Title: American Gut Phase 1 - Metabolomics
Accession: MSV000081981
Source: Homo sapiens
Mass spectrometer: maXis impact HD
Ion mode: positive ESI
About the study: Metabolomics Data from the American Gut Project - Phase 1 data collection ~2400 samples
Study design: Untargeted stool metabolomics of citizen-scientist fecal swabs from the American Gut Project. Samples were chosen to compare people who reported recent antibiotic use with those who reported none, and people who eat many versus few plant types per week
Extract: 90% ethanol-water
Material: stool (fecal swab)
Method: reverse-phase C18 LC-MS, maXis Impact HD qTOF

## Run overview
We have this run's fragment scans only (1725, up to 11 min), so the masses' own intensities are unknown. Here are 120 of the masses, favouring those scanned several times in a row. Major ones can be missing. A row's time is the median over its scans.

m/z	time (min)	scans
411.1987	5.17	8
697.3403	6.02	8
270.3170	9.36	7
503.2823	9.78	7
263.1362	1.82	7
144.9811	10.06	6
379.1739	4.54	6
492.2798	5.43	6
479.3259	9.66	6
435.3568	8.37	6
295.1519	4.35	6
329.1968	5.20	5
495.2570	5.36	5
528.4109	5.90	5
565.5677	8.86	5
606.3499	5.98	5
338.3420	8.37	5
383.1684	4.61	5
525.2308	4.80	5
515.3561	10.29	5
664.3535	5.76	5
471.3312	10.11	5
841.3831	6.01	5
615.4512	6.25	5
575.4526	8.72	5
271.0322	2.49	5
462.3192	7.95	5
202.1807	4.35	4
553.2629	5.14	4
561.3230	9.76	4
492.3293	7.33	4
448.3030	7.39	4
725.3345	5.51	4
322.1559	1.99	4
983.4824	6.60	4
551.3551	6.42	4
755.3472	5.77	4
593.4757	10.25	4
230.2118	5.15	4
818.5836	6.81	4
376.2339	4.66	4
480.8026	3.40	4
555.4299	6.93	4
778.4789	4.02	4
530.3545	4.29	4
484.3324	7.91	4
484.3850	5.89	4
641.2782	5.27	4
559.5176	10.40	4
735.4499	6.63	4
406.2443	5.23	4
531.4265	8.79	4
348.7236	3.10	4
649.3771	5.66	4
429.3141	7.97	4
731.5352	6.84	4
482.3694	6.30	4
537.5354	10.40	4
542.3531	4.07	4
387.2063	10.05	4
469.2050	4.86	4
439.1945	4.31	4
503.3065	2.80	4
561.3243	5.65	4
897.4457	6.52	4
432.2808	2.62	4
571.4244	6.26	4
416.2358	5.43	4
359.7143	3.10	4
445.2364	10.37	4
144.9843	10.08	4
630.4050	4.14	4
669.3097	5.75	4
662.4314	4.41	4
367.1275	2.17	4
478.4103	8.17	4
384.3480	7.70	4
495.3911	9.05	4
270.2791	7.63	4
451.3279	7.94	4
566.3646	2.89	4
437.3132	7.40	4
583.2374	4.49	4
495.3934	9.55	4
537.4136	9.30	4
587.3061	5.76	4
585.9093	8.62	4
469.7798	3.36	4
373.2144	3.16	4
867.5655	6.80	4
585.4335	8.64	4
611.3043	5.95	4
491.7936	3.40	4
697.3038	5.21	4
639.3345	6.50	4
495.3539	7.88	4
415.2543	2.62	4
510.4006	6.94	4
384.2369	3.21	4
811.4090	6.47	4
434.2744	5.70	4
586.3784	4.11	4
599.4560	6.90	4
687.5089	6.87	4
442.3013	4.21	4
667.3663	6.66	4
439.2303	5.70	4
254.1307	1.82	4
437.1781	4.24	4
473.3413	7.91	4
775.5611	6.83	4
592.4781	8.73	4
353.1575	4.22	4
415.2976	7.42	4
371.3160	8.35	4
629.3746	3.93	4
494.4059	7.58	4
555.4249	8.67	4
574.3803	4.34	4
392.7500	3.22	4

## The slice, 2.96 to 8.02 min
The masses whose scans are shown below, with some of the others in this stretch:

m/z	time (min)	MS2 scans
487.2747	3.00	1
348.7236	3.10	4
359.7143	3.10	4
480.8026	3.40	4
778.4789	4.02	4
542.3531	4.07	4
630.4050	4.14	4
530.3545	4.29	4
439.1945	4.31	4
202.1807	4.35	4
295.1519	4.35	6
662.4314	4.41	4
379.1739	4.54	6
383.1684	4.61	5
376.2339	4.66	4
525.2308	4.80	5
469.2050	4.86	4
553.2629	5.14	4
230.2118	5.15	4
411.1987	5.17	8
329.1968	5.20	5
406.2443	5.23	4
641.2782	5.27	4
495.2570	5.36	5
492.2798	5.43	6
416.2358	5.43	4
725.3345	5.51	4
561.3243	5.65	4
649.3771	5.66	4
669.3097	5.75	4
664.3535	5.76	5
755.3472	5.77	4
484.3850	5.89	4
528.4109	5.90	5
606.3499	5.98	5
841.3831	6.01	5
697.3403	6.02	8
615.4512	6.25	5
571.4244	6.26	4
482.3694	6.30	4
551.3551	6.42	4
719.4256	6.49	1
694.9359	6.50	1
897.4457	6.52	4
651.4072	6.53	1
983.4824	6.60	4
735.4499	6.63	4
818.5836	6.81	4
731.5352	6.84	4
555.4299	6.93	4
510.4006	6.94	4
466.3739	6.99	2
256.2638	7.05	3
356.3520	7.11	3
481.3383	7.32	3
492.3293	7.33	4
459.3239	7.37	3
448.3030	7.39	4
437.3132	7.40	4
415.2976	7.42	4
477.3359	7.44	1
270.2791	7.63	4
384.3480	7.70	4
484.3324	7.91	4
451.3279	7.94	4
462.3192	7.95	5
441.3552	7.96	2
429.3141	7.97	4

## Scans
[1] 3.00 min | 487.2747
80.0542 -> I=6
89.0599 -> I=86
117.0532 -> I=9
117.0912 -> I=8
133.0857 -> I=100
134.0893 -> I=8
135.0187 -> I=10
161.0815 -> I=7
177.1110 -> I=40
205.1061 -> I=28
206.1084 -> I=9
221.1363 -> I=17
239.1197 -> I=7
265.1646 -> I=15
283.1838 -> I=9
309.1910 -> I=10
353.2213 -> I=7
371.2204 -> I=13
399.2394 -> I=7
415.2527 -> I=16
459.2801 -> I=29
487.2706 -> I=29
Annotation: Composition C21H43O12+; not identified further.
Ranked candidates for C21H42O12 [M+H]+:
O=C(O)CCOCCOCCOCCOCCOCCOCCOCCOCCOCCO 0.18
COC(=O)COCCOCCOCCOCCOCCOCCOCCOCCOCCO 0.05
C1COCCOCOCCOCCOCCOCOCCOCCOCOCCOCCO1 0.03
not listed 0.74
Peak formulas, by exact mass:
89.0599 C4H9O2+
117.0912 C6H13O2+
161.0815 C7H13O4+
205.1061 C9H17O5+
265.1646 C12H25O6+
309.1910 C14H29O7+
415.2527 C18H39O10+
459.2801 C20H43O11+
487.2706 C21H43O12+ precursor

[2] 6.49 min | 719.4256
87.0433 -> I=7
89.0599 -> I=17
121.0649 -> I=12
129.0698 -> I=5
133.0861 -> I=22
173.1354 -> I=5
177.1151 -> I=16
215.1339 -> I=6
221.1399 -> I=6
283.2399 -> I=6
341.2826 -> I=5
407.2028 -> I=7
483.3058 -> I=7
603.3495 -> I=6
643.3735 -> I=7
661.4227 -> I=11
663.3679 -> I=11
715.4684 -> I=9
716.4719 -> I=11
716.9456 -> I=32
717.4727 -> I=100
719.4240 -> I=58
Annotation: By mass alone: 121.0649 C8H9O+, 89.0599 C4H9O2+, 87.0433 C4H7O2+. Commonly read as 89.0599 (polyethylene glycol unit), though other structures fit.

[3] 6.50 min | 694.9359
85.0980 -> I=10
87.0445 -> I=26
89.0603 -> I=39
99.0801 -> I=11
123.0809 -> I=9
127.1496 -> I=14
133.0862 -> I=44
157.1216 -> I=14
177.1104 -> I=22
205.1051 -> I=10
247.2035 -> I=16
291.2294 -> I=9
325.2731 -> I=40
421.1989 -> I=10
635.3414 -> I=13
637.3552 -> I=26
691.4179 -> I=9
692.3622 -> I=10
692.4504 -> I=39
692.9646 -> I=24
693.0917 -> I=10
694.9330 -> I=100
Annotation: By mass alone: 123.0809 C8H11O+, 89.0603 C4H9O2+, 87.0445 C4H7O2+. Commonly read as 89.0603 (polyethylene glycol unit), though other structures fit.

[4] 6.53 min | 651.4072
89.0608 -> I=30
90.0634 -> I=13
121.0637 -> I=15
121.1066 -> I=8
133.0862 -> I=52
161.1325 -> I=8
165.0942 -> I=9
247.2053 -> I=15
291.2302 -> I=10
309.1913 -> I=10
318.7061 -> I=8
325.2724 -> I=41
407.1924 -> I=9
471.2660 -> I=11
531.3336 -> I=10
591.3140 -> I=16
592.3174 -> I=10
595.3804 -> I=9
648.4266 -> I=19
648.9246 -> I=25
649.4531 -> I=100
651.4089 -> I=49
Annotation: Ion formula probably C34H60NaO10+. Another ion of the same compound would help confirm this.

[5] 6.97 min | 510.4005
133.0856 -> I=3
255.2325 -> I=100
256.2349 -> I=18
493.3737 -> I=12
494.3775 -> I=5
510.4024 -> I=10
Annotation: [M+NH4]+ of C26H52O8; a weak lead is CCCCCCCCCCCCCC(=O)OCCOCCOCCOCCOCCOCCO or something close to it. Likely class: Fatty Acyls.
Peak formulas, by exact mass:
255.2325 C16H31O2+
493.3737 C26H53O8+
510.4024 C26H56NO8+ precursor

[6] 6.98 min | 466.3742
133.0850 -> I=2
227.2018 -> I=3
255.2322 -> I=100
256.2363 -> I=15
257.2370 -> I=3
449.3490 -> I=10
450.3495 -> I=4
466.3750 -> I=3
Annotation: [M+NH4]+ of C24H48O7; a weak lead is CCCCCCCCCCCCCC(=O)OCCOCCOCCOCCOCCO or something close to it. Likely class: Fatty Acyls.
Peak formulas, by exact mass:
255.2322 C16H31O2+
449.3490 C24H49O7+
466.3750 C24H52NO7+ precursor

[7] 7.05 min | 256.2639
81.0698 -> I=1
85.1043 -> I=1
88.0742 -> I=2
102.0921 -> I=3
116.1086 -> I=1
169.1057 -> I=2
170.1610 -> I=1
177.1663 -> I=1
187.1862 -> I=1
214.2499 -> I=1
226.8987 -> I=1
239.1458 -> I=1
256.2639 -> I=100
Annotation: Ion C16H34NO+, likely [M+H]+ of C16H33NO; structure open.

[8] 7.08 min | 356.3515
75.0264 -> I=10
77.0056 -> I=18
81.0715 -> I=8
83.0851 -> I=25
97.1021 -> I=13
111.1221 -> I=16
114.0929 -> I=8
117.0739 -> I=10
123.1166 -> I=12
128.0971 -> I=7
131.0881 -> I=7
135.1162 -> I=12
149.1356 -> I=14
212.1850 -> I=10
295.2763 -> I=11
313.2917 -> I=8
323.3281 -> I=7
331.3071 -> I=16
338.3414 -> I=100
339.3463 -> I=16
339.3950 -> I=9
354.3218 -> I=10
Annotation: Ion C22H46NO2+, likely [M+H]+ of C22H45NO2; structure open.
Peak formulas, by exact mass:
83.0851 C6H11+
123.1166 C9H15+
135.1162 C10H15+
338.3414 C22H44NO+

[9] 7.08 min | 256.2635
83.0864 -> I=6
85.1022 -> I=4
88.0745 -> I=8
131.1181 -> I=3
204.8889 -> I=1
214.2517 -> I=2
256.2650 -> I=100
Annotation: Losses from the precursor: C2H2O to 214.2517. By mass alone: 88.0745 C4H10NO+.

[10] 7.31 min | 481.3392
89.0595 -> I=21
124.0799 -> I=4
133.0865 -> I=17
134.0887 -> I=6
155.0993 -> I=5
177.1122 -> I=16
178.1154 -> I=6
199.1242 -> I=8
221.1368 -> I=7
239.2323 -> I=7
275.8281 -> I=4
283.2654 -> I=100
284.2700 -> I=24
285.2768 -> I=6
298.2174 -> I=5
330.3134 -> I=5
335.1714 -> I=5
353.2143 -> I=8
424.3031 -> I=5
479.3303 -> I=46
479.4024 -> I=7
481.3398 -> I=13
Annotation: By mass alone: 89.0595 C4H9O2+. Commonly read as 89.0595 (polyethylene glycol unit), though other structures fit.

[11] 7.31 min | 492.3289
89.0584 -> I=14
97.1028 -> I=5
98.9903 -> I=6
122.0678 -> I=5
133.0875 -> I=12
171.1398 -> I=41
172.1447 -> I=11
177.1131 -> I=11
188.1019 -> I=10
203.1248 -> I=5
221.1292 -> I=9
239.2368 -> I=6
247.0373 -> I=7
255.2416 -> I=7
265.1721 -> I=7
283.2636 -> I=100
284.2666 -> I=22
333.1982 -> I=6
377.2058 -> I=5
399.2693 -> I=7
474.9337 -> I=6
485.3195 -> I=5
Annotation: Ion formula probably C28H46NO6+. This scan alone may not settle the call.
Peak formulas, by exact mass:
239.2368 C16H31O+
283.2636 C18H35O2+

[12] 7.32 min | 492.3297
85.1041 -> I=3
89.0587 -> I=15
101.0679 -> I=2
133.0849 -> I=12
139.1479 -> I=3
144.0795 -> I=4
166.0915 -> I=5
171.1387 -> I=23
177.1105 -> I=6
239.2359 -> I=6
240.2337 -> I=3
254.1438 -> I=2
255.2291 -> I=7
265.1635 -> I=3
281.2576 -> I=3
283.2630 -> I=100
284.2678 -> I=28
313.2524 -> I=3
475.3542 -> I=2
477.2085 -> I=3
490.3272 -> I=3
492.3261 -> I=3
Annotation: Ion formula probably C28H46NO6+. This scan alone may not settle the call.
Peak formulas, by exact mass:
171.1387 C10H19O2+
239.2359 C16H31O+
283.2630 C18H35O2+
492.3261 C28H46NO6+ precursor

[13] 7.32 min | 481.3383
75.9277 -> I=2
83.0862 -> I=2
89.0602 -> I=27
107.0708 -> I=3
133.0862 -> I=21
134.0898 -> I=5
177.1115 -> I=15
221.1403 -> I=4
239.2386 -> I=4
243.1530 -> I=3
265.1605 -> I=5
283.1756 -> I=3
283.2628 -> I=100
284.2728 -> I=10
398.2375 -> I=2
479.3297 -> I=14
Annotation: By mass alone: 89.0602 C4H9O2+. Commonly read as 89.0602 (polyethylene glycol unit), though other structures fit.

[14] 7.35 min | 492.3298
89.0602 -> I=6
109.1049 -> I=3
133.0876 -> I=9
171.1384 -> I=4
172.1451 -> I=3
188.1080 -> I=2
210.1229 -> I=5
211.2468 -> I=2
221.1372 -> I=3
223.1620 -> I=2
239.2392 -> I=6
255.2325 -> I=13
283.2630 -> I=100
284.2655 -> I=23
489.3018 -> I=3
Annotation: Ion formula probably C28H46NO6+. This scan alone may not settle the call.
Peak formulas, by exact mass:
255.2325 C16H31O2+
283.2630 C18H35O2+

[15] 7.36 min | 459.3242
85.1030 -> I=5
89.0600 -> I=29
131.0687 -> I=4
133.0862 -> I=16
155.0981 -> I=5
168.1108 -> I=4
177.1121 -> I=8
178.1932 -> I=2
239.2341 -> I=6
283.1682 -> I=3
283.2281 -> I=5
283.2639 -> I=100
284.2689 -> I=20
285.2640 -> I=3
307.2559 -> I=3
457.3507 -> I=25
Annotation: By mass alone: 89.0600 C4H9O2+. Commonly read as 89.0600 (polyethylene glycol unit), though other structures fit.

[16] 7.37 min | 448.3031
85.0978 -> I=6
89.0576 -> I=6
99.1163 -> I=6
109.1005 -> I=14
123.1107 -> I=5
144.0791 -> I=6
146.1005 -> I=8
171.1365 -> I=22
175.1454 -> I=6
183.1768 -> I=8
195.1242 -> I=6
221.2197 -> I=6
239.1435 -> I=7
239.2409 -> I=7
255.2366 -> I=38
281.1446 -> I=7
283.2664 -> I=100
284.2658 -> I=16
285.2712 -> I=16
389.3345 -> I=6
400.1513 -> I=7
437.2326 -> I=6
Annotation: Ion formula probably C26H42NO5+. This scan alone may not settle the call. Much of the strong signal is not assigned to this ion.

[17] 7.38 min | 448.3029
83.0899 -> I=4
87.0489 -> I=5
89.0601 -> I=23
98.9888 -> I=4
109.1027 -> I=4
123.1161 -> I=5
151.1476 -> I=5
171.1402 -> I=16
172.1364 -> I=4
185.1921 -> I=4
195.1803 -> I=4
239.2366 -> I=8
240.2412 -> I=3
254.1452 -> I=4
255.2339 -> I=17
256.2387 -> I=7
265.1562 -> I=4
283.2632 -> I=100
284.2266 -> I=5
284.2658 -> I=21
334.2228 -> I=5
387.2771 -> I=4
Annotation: Ion formula probably C26H42NO5+. This scan alone may not settle the call.
Peak formulas, by exact mass:
123.1161 C9H15+
151.1476 C11H19+
239.2366 C16H31O+
283.2632 C18H35O2+

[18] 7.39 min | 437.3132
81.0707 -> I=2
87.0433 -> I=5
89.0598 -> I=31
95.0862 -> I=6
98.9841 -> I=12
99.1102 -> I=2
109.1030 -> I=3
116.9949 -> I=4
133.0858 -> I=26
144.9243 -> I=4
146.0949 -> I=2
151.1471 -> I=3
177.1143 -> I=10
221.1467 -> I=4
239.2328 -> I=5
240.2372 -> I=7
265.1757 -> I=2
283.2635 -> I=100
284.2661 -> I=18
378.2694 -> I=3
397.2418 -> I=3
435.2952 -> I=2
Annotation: Ion formula probably C28H41N2O2+. This scan alone may not settle the call.
Peak formulas, by exact mass:
87.0433 C4H7O2+
95.0862 C7H11+
283.2635 C18H35O2+

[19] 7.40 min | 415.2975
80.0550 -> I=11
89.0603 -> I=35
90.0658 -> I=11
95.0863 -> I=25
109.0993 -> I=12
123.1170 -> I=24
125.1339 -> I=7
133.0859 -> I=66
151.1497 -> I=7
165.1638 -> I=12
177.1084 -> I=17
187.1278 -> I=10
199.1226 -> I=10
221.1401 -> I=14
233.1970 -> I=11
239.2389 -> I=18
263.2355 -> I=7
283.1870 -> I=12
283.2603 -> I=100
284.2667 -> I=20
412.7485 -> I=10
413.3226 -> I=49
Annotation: By mass alone: 165.1638 C12H21+, 123.1170 C9H15+, 95.0863 C7H11+, 89.0603 C4H9O2+. Commonly read as 89.0603 (polyethylene glycol unit), though other structures fit.

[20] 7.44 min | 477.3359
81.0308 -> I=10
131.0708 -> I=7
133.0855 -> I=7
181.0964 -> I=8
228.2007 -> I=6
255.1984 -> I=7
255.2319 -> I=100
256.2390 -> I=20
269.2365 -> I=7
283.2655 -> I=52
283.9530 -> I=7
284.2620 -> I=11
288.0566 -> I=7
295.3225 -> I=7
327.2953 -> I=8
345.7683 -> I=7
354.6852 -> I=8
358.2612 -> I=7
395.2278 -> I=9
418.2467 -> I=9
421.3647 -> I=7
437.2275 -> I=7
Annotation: Ion formula probably C30H46NaO3+. Another ion of the same compound would help confirm this.
Peak formulas, by exact mass:
81.0308 C3H6NaO+
131.0708 C6H11O3+
255.2319 C16H31O2+

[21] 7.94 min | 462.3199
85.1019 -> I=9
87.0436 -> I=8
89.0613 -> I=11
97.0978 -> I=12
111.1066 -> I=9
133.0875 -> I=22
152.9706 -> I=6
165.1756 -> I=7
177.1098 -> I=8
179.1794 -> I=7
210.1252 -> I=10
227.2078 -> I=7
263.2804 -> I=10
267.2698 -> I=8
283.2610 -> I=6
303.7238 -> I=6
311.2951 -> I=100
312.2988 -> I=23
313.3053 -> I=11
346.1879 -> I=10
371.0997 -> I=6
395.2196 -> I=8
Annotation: Ion formula probably C27H44NO5+.
Peak formulas, by exact mass:
85.1019 C6H13+
87.0436 C4H7O2+
179.1794 C13H23+
283.2610 C18H35O2+
311.2951 C20H39O2+

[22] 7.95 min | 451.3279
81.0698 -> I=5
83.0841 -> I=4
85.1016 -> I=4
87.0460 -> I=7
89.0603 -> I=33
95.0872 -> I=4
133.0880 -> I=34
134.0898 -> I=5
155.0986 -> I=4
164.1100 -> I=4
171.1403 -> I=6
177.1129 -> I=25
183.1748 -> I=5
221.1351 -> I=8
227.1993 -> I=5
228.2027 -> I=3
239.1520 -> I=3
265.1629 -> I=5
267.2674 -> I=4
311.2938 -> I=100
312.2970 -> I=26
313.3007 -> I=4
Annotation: By mass alone: 89.0603 C4H9O2+, 81.0698 C6H9+. Commonly read as 89.0603 (polyethylene glycol unit), though other structures fit.

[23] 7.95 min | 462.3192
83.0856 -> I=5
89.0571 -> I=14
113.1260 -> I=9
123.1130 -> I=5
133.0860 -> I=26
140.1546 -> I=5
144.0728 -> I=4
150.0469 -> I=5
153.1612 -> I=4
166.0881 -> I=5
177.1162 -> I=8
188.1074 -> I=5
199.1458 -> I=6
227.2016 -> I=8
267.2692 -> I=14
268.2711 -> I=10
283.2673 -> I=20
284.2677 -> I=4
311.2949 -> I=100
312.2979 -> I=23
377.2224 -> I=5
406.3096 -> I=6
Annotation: Ion formula probably C27H44NO5+. This scan alone may not settle the call.
Ranked candidates for C27H40O5 [M+NH4]+:
CC1CCC2(OC1)OC1CC3C4CCC5CC(O)CCC5(C)C4C(=O)C(=O)C3(C)C1C2C 0.13
CC1COC2(OC3CC4C5CCC6CC(O)CCC6(C)C5CC(=O)C4(C)C3C2C)C(=O)C1 0.08
Nummularogenin, CC1CCC2(OC1)OC1CC3C4CCC5CC(O)C(=O)CC5(C)C4CC(=O)C3(C)C1C2C 0.08
CC1COC2(OC3CC4C5CC(=O)C6CC(O)CCC6(C)C5CCC4(C)C3C2C)C(=O)C1 0.07
not listed 0.64
Peak formulas, by exact mass:
83.0856 C6H11+
188.1074 C12H14NO+
267.2692 C18H35O+
311.2949 C20H39O2+

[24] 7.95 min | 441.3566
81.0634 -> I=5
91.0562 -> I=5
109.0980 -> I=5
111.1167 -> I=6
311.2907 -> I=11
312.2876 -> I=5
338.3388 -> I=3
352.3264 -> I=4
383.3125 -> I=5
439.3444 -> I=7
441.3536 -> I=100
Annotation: Ion formula probably C26H49O5+. This scan alone may not settle the call.

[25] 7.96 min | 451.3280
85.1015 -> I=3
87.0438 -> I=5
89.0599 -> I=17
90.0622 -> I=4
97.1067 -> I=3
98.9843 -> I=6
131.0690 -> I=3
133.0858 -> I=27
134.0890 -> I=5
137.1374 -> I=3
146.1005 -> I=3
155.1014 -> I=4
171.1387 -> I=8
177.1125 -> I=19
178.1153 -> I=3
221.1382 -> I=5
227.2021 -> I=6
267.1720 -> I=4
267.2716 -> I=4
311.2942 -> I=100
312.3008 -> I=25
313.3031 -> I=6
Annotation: By mass alone: 171.1387 C10H19O2+, 89.0599 C4H9O2+. Commonly read as 89.0599 (polyethylene glycol unit), though other structures fit. Ranked ion formulas (unconfirmed): C23H47O8+, score 0.27.

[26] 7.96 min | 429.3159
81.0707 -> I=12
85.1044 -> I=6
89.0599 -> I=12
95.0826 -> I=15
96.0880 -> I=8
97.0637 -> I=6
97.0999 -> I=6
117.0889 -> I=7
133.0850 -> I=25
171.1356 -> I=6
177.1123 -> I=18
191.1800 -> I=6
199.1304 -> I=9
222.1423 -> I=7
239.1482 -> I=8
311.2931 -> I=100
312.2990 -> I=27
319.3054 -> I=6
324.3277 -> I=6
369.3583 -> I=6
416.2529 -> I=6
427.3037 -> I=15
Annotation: By mass alone: 89.0599 C4H9O2+, 81.0707 C6H9+.

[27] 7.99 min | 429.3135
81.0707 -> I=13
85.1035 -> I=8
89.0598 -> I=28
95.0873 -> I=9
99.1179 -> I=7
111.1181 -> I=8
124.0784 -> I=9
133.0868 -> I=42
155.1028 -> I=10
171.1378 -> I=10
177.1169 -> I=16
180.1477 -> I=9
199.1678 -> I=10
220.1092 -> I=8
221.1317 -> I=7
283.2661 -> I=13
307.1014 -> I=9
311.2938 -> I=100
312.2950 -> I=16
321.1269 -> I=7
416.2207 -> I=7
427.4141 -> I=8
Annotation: Ion formula probably C26H41N2O3+. This scan alone may not settle the call.

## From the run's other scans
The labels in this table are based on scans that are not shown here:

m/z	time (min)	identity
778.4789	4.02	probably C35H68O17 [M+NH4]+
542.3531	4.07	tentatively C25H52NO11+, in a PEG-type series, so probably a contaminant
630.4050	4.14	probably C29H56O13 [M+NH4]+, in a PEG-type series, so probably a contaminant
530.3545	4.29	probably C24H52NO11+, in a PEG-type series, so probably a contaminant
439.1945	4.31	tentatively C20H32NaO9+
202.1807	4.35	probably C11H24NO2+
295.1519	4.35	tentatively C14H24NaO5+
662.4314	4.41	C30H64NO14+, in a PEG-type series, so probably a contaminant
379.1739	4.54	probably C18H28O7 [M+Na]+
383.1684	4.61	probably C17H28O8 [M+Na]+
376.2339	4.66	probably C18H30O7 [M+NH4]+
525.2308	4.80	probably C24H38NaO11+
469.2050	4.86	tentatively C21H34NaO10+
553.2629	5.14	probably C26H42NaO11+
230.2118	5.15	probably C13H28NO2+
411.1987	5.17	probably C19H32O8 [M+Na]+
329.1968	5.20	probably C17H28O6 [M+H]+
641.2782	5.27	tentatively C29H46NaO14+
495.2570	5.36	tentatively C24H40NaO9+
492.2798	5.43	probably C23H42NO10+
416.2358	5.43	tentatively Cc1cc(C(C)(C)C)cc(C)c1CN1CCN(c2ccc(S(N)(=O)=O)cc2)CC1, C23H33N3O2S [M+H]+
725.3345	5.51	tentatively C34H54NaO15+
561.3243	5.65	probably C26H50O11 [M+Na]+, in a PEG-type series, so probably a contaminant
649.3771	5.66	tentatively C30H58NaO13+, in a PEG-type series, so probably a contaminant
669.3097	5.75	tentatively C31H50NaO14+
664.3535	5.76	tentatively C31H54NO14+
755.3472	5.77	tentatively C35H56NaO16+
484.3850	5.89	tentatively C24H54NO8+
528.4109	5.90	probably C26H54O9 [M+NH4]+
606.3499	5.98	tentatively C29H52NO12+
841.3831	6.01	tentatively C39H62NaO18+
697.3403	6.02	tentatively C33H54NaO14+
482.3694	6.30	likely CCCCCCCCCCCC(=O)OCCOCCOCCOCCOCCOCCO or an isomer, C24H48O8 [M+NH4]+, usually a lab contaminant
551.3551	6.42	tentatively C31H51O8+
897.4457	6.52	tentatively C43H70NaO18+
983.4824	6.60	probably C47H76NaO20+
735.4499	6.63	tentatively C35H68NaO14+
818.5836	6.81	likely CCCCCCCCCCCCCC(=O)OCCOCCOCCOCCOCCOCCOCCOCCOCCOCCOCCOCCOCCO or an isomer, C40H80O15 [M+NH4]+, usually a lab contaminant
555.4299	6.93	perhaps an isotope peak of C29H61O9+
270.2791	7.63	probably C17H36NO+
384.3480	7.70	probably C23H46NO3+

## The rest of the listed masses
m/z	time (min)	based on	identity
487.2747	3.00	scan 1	C21H43O12+, in a PEG-type series, so probably a contaminant
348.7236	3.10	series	probably an ethoxylated polymer, one of a series with steps of C2H4O
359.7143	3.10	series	probably an ethoxylated polymer, one of a series with steps of C2H4O
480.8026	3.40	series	probably an ethoxylated polymer, one of a series with steps of C2H4O
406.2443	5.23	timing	probably [M+NH4]+ of the molecule that gives 411.1987 (C19H32O8)
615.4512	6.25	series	probably an ethoxylated polymer, one of a series with steps of C2H4O
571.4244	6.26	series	probably an ethoxylated polymer, one of a series with steps of C2H4O
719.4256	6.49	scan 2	unknown
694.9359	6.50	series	probably an ethoxylated polymer, one of a series with steps of C2H4O
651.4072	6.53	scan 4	tentatively C34H60NaO10+
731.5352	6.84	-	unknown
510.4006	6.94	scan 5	tentatively CCCCCCCCCCCCCC(=O)OCCOCCOCCOCCOCCOCCO or an isomer, C26H52O8 [M+NH4]+, usually a lab contaminant
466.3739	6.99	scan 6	tentatively CCCCCCCCCCCCCC(=O)OCCOCCOCCOCCOCCO or an isomer, C24H48O7 [M+NH4]+, usually a lab contaminant
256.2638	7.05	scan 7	probably C16H33NO [M+H]+
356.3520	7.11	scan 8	probably C22H45NO2 [M+H]+
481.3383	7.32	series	probably an ethoxylated polymer, one of a series with steps of C2H4O
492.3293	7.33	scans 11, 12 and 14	tentatively C28H46NO6+
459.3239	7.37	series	probably an ethoxylated polymer, one of a series with steps of C2H4O
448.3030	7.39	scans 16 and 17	tentatively C26H42NO5+ (the spectrum may be mixed)
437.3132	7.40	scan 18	tentatively C28H41N2O2+
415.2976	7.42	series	probably an ethoxylated polymer, one of a series with steps of C2H4O
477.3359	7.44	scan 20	tentatively C30H46NaO3+
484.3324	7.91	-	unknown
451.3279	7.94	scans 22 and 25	unknown
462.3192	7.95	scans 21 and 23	tentatively C27H44NO5+
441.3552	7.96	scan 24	tentatively C26H49O5+
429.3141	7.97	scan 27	tentatively C26H41N2O3+

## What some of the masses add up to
- At 5.17 min, 2 masses probably come from one molecule, C19H32O8: 411.1987 [M+Na]+ and 406.2443 [M+NH4]+.